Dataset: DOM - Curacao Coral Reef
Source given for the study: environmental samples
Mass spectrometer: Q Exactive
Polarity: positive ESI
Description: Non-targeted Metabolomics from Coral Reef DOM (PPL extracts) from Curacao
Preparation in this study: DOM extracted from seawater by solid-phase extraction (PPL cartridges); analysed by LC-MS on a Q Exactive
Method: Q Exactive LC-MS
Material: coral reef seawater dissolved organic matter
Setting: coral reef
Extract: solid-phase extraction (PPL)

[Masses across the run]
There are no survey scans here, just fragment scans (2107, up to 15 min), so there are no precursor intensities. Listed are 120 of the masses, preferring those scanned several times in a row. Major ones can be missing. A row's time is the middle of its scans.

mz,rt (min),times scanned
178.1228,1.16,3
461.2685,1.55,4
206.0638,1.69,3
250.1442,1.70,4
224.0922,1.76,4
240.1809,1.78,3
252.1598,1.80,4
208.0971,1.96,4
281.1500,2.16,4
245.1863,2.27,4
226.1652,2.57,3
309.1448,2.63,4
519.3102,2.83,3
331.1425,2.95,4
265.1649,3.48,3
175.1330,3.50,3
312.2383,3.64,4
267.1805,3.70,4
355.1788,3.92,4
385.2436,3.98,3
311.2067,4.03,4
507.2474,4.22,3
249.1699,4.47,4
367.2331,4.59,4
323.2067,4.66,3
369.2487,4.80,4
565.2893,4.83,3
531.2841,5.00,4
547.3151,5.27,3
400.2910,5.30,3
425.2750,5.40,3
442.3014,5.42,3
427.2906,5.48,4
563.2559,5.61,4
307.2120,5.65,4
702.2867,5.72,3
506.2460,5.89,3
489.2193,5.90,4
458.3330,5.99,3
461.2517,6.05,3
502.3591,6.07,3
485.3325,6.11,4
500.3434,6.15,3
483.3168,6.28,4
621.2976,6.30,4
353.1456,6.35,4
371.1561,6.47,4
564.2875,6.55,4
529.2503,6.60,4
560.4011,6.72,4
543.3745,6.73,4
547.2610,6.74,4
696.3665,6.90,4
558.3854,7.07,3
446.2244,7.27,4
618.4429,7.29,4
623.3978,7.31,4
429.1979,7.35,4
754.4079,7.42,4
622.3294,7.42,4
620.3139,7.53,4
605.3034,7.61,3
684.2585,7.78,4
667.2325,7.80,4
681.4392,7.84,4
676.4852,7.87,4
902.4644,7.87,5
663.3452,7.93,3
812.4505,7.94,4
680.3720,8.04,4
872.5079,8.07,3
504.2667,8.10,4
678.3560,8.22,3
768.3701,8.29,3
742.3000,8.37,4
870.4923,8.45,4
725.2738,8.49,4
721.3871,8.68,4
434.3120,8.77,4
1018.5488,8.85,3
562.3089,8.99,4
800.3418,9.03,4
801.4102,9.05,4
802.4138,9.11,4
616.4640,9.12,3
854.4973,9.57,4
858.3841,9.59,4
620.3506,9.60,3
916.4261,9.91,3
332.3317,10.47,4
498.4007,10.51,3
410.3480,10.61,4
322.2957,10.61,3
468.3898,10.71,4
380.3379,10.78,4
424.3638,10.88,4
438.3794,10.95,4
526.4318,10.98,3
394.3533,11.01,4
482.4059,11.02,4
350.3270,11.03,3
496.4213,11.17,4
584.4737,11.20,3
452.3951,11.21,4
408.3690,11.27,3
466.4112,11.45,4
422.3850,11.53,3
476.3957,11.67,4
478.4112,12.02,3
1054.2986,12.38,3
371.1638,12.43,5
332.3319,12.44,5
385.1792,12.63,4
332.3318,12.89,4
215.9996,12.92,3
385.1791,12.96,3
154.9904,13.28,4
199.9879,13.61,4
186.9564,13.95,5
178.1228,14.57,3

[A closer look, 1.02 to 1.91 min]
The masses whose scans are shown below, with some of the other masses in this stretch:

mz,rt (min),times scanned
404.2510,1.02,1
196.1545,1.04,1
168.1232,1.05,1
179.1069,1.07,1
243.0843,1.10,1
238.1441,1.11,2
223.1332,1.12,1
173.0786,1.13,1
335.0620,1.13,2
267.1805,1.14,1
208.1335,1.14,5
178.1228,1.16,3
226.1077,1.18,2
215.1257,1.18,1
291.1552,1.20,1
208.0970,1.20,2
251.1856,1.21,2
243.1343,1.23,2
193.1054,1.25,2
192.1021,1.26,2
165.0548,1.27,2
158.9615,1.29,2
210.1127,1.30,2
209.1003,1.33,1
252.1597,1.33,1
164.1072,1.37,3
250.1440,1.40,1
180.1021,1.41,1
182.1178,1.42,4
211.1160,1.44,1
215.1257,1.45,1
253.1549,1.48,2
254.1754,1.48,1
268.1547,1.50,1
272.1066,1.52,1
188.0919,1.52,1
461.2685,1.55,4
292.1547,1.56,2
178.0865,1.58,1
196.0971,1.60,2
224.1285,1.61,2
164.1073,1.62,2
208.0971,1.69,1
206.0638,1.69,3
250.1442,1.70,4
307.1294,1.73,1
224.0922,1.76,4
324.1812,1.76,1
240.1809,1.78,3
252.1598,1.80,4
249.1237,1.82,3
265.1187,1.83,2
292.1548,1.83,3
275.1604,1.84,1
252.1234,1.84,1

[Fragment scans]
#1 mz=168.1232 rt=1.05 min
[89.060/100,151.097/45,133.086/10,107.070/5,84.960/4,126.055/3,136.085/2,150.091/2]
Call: [M+NH4]+ of C6H14O4, probably Triethylene glycol, OCCOCCOCCO.
Possible structures for C6H14O4 [M+NH4]+ (probability):
  Triethylene glycol, OCCOCCOCCO (0.80)
  none of these (0.20)
Annotated peaks:
  151.097 C6H15O4+ loss of NH3
  133.086 C6H13O3+ loss of H2O + NH3
  107.070 C4H11O3+ loss of C2H7NO
  89.060 C4H9O2+

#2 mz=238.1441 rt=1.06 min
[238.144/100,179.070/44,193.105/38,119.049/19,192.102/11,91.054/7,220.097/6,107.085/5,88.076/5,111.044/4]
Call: Ion formula probably C13H20NO3+.
Annotated peaks:
  238.144 precursor
  192.102 C11H14NO2+ loss of C2H6O
  179.070 C10H11O3+ loss of C3H9N
  119.049 C8H7O+
  111.044 C6H7O2+
  107.085 C8H11+
  91.054 C7H7+
  88.076 C4H10NO+

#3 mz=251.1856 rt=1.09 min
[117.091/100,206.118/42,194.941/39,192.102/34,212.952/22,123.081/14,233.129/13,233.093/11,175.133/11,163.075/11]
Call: Ion formula probably C12H27O5+.

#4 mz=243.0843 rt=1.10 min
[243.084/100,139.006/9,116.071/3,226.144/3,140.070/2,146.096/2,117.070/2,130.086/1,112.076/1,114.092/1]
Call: By mass alone: 140.070 C7H10NO2+, 117.070 C9H9+, 112.076 C6H10NO+. No formula scored well. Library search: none.

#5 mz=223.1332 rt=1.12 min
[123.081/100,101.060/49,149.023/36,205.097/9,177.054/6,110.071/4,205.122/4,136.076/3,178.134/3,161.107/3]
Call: Ion formula probably C13H19O3+. This ion alone may not settle the call.
Annotated peaks:
  123.081 C8H11O+
  101.060 C5H9O2+

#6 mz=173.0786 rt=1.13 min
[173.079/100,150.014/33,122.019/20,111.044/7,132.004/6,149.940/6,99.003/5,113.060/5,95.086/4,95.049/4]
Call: Appears at about the same time as scan 1, and the two masses fit one molecule, C6H14O4, as [M+NH4]+ there and [M+Na]+ here. That would make the ion C6H14NaO4+.

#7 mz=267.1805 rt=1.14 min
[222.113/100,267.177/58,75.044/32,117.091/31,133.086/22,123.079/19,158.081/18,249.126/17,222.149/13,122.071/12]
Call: Ion formula probably C12H27O6+. This scan alone may not settle the call.

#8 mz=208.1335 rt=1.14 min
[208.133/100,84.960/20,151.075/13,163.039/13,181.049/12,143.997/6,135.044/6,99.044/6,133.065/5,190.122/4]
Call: The ion is C12H18NO2+.

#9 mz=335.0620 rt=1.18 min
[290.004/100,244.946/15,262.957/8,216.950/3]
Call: Losses from the precursor: C2H7N to 290.004. Formula candidates: C16H16ClN2O2S+, score 0.77. Top candidate: [M+H]+ of C16H15ClN2O2S. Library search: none.

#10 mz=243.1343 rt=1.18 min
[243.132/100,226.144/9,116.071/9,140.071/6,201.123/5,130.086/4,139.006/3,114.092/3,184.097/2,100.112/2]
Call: Losses from the precursor: C2H2O to 201.123, C5H7NO3 to 114.092. By mass alone: 140.071 C7H10NO2+, 130.086 C6H12NO2+, 116.071 C5H10NO2+, 114.092 C6H12NO+, 100.112 C6H14N+. No formula scored well. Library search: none.

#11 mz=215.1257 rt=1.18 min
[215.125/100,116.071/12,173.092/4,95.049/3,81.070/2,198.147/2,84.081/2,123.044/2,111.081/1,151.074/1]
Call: By mass alone: 173.092 C7H13N2O3+, 84.081 C5H10N+. No formula scored well. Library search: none.

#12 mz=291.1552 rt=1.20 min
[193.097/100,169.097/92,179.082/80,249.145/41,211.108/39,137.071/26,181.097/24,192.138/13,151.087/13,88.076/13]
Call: Likely formula C12H22N2O6 ([M+H]+, ion C12H23N2O6+).
Annotated peaks:
  249.145 C10H21N2O5+ loss of C2H2O
  211.108 C10H15N2O3+
  193.097 C10H13N2O2+
  181.097 C9H13N2O2+
  179.082 C9H11N2O2+
  169.097 C8H13N2O2+
  151.087 C8H11N2O+
  137.071 C7H9N2O+
  88.076 C4H10NO+

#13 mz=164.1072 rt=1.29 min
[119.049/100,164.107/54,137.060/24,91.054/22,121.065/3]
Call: The ion is C10H14NO+.
Possible structures for C10H15NO2 [M+H-H2O]+ (probability):
  N,N-Dimethyldopamine, CN(C)CCc1ccc(O)c(O)c1 (0.20)
  none of these (0.80)
Annotated peaks:
  164.107 precursor
  119.049 C8H7O+ loss of C2H7N
  91.054 C7H7+ loss of C3H7NO

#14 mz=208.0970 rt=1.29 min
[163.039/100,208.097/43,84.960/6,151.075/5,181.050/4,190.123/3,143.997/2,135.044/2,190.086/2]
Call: The ion is C11H14NO3+.
Annotated peaks:
  208.097 precursor
  163.039 C9H7O3+ loss of C2H7N
  151.075 C9H11O2+ loss of C2H3NO

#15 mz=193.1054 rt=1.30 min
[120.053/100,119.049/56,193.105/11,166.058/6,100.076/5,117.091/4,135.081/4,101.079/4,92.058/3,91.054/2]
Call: The ion is C11H14NO2+. What was isolated is the M+1 isotope of that ion.

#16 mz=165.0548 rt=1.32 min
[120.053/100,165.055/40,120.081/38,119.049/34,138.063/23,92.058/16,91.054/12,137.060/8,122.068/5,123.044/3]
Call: Losses from the precursor: CH2O2 to 119.049, C2H2O3 to 91.054. By mass alone: 91.054 C7H7+. No formula scored well. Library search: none.

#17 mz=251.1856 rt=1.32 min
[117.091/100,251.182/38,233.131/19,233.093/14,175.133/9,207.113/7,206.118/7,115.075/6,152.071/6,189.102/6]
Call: Likely formula C12H26O5 ([M+H]+, ion C12H27O5+). Likely class: Organooxygen compounds.
Possible structures for C12H26O5 [M+H]+ (probability):
  Tetrapropylene glycol, CC(O)COC(C)COC(C)COC(C)CO (0.13)
  3-[3-[3-(3-hydroxypropoxy)propoxy]propoxy]propan-1-ol, OCCCOCCCOCCCOCCCO (0.06)
  CC(O)COC(C)COCC(C)OCC(C)O (0.04)
  CC(O)COCC(C)OC(C)COCC(C)O (0.04)
  none of these (0.73)
Annotated peaks:
  175.133 C9H19O3+ loss of C3H8O2
  117.091 C6H13O2+
  115.075 C6H11O2+

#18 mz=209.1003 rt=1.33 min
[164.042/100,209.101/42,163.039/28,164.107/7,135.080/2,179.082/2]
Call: The ion is C11H14NO3+. What was isolated is the M+1 isotope of that ion.

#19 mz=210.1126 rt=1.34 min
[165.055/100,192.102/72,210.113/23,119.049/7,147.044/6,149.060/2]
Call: Likely formula C11H15NO3 ([M+H]+, ion C11H16NO3+).
Annotated peaks:
  210.113 precursor
  192.102 C11H14NO2+ loss of H2O
  165.055 C9H9O3+ loss of C2H7N
  147.044 C9H7O2+
  119.049 C8H7O+ loss of C3H9NO2

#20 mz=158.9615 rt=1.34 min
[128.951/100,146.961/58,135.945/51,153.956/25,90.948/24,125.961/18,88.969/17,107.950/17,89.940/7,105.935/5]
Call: Reads as salt cluster ion.

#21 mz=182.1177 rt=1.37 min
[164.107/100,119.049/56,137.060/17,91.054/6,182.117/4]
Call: Likely formula C10H15NO2 ([M+H]+, ion C10H16NO2+).
Possible structures for C10H15NO2 [M+H]+ (probability):
  Etilefrine, CCNCC(O)c1cccc(O)c1 (0.29)
  none of these (0.71)
Annotated peaks:
  182.117 precursor
  164.107 C10H14NO+ loss of H2O
  137.060 C8H9O2+ loss of C2H7N
  119.049 C8H7O+
  91.054 C7H7+ loss of C3H9NO2

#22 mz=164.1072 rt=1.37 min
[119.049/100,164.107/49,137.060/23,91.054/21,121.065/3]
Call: Elutes with scan 21, and together they fit one molecule, C10H15NO2, as [M+H]+ there and [M+H-H2O]+ here. So this ion is probably C10H14NO+.
Possible structures for C10H15NO2 [M+H-H2O]+ (probability):
  N,N-Dimethyldopamine, CN(C)CCc1ccc(O)c(O)c1 (0.20)
  none of these (0.80)
Annotated peaks:
  164.107 precursor
  119.049 C8H7O+ loss of C2H7N
  91.054 C7H7+ loss of C3H7NO

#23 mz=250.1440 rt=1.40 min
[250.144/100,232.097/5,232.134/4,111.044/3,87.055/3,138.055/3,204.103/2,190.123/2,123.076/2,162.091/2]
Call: The ion is C14H20NO3+.
Annotated peaks:
  250.144 precursor
  232.134 C14H18NO2+ loss of H2O
  204.103 C12H14NO2+ loss of C2H6O
  190.123 C12H16NO+ loss of C2H4O2
  162.091 C10H12NO+ loss of C4H8O2
  138.055 C7H8NO2+
  111.044 C6H7O2+

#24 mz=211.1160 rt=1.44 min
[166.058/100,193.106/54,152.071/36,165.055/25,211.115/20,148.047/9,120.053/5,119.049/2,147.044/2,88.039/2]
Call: The ion is C11H16NO3+. What was isolated is the M+1 isotope of that ion.

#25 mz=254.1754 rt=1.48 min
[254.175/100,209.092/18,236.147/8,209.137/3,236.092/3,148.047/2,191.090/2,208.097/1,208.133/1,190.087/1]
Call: Ion formula probably C14H24NO3+. This scan alone may not settle the call.

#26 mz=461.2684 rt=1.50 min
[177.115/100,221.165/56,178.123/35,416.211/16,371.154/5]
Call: Losses from the precursor: C2H7N to 416.211. Formula candidates: C22H41N2O6S+, score 0.12. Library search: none.

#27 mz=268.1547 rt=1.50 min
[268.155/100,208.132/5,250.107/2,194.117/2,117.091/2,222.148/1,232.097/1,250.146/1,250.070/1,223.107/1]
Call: Ion formula probably C14H22NO4+.

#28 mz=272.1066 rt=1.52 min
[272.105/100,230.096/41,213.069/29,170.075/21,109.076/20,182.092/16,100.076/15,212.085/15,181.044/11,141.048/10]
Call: Likely formula C11H17N3O3S ([M+H]+, ion C11H18N3O3S+). Likely class: Carboxylic acids and derivatives.
Possible structures for C11H17N3O3S [M+H]+ (probability):
  COC(=O)C(Cc1c(SC)ncn1C)NC(C)=O (in silico) (0.11)
  none of these (0.89)
Annotated peaks:
  272.105 precursor
  230.096 C9H16N3O2S+ loss of C2H2O
  213.069 C9H13N2O2S+ loss of C2H5NO
  212.085 C9H14N3OS+ loss of C2H4O2
  182.092 C8H12N3O2+ loss of C3H6OS
  181.044 C8H9N2OS+ loss of C3H9NO2
  170.075 C7H12N3S+
  141.048 C6H9N2S+
  109.076 C6H9N2+
  100.076 C5H10NO+

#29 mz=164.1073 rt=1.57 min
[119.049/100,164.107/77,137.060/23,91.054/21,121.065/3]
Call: The ion is C10H14NO+.
Annotated peaks:
  164.107 precursor
  119.049 C8H7O+ loss of C2H7N
  91.054 C7H7+ loss of C3H7NO

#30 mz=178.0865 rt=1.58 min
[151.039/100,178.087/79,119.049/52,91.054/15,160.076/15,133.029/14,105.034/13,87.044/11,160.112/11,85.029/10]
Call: Ion formula probably C10H12NO2+.
Annotated peaks:
  178.087 precursor
  160.076 C10H10NO+ loss of H2O
  133.029 C8H5O2+ loss of C2H7N
  119.049 C8H7O+ loss of C2H5NO
  105.034 C7H5O+ loss of C3H7NO
  91.054 C7H7+ loss of C3H5NO2
  87.044 C4H7O2+ loss of C6H5N
  85.029 C4H5O2+ loss of C6H7N

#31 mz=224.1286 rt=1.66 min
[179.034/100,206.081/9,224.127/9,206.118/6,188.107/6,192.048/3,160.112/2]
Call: The ion is C12H18NO3+. This scan alone may not settle the call. Much of the strong signal is not assigned to this ion.

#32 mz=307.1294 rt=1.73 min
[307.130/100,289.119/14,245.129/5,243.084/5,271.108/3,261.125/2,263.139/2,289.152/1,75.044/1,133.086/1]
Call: The ion is C15H19N2O5+.
Annotated peaks:
  307.130 precursor
  289.119 C15H17N2O4+ loss of H2O
  271.108 C15H15N2O3+ loss of 2 H2O
  263.139 C14H19N2O3+ loss of CO2
  245.129 C14H17N2O2+ loss of CH2O3
  133.086 C6H13O3+
  75.044 C3H7O2+

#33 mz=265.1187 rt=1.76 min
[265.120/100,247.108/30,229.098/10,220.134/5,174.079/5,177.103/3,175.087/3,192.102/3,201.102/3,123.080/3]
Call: The ion is C13H17N2O4+.
Annotated peaks:
  265.120 precursor
  247.108 C13H15N2O3+ loss of H2O
  229.098 C13H13N2O2+ loss of 2 H2O
  201.102 C12H13N2O+ loss of CH2O2 + H2O
  192.102 C11H14NO2+ loss of C2H3NO2
  177.103 C10H13N2O+ loss of C3H4O3
  175.087 C10H11N2O+ loss of C3H6O3
  174.079 C10H10N2O+•

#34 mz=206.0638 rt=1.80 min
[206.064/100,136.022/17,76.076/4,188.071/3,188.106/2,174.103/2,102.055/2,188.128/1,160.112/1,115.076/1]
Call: By mass alone: 76.076 C3H10NO+. Formula candidates: C11H12NOS+, score 0.53. Top candidate: [M+H]+ of C11H11NOS. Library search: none.

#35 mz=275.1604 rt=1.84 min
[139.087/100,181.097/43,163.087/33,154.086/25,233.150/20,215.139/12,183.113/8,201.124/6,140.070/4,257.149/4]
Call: The ion is C12H23N2O5+.
Annotated peaks:
  233.150 C10H21N2O4+ loss of C2H2O
  215.139 C10H19N2O3+ loss of C2H4O2
  201.124 C9H17N2O3+ loss of C3H6O2
  183.113 C9H15N2O2+ loss of C3H8O3
  181.097 C9H13N2O2+
  163.087 C9H11N2O+
  154.086 C8H12NO2+
  140.070 C7H10NO2+
  139.087 C7H11N2O+

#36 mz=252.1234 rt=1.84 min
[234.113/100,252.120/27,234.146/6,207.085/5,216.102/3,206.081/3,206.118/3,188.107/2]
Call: Likely formula C13H17NO4 ([M+H]+, ion C13H18NO4+).
Annotated peaks:
  252.120 precursor
  234.113 C13H16NO3+ loss of H2O

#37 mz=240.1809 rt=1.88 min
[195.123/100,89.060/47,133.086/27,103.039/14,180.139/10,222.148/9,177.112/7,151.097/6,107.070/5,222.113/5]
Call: Likely formula C10H22O5 ([M+NH4]+, ion C10H26NO5+).
Possible structures for C10H22O5 [M+NH4]+ (probability):
  3,6,9,12-Tetraoxatetradecan-1-ol, CCOCCOCCOCCOCCO (0.43)
  none of these (0.57)
Annotated peaks:
  195.123 C8H19O5+ loss of C2H7N
  177.112 C8H17O4+
  151.097 C6H15O4+ loss of C4H11NO
  107.070 C4H11O3+
  103.039 C4H7O3+
  89.060 C4H9O2+

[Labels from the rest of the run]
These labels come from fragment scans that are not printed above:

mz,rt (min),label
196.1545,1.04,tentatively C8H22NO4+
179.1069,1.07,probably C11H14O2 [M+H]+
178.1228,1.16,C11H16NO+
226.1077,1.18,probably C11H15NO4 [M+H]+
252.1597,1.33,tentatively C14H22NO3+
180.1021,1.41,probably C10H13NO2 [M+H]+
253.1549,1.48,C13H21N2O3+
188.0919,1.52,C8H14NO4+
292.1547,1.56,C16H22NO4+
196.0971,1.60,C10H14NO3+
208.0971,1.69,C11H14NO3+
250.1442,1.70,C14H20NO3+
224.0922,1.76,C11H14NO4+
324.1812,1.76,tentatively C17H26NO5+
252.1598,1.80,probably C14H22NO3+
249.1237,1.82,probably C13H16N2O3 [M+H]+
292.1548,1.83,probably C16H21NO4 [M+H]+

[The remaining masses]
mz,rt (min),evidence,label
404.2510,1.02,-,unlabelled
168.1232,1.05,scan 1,"likely Triethylene glycol, C6H14O4 [M+NH4]+, usually a lab contaminant"
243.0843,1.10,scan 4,unlabelled
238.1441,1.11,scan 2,tentatively C13H20NO3+
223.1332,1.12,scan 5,tentatively C13H19O3+
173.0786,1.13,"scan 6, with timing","probably [M+Na]+ of the molecule that gives 168.1232 (likely Triethylene glycol), usually a lab contaminant"
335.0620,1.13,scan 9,unlabelled
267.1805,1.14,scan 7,tentatively C12H27O6+
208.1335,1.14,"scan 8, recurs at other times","probably C12H18NO2+ (perhaps background, or a peak's tail)"
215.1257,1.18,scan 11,unlabelled
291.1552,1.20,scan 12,probably C12H22N2O6 [M+H]+
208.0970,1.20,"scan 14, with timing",probably [M+H-H2O]+ of the molecule that gives 226.1077 (C11H15NO4)
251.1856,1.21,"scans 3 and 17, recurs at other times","probably C12H26O5 [M+H]+ (perhaps background, or a peak's tail)"
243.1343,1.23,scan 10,unlabelled
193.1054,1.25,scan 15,perhaps an isotope peak of C11H14NO2+
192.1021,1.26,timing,probably [M+H-H2O]+ of the molecule that gives 210.1127 (C11H15NO3)
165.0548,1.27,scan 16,unlabelled
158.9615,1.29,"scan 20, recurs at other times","probably a salt cluster ion (perhaps background, or a peak's tail)"
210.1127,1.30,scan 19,probably C11H15NO3 [M+H]+
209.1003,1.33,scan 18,perhaps an isotope peak of C11H14NO3+
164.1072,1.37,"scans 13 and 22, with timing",probably [M+H-H2O]+ of the molecule that gives 182.1178 (C10H15NO2)
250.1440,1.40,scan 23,C14H20NO3+
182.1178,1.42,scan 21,probably C10H15NO2 [M+H]+
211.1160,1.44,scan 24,perhaps an isotope peak of C11H16NO3+
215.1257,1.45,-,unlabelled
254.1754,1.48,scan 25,tentatively C14H24NO3+
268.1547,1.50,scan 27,tentatively C14H22NO4+
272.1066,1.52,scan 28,probably C11H17N3O3S [M+H]+
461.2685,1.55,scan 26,unlabelled
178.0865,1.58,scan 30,tentatively C10H12NO2+
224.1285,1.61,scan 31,probably C12H18NO3+ (the spectrum may be mixed)
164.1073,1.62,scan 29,C10H14NO+
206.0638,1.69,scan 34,unlabelled
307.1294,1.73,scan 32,C15H19N2O5+
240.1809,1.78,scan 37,probably C10H22O5 [M+NH4]+
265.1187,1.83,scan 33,C13H17N2O4+
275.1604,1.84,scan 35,C12H23N2O5+
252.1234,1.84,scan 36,probably C13H17NO4 [M+H]+

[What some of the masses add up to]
- At 1.05 min, 2 masses probably come from one molecule, likely Triethylene glycol (C6H14O4), usually a lab contaminant: 168.1232 [M+NH4]+ and 173.0786 [M+Na]+.
- At 1.18 min, 2 masses probably come from one molecule, C11H15NO4: 226.1077 [M+H]+ and 208.0970 [M+H-H2O]+.
- At 1.30 min, 2 masses probably come from one molecule, C11H15NO3: 210.1127 [M+H]+ and 192.1021 [M+H-H2O]+.
- At 1.42 min, 2 masses probably come from one molecule, C10H15NO2: 182.1178 [M+H]+ and 164.1072 [M+H-H2O]+.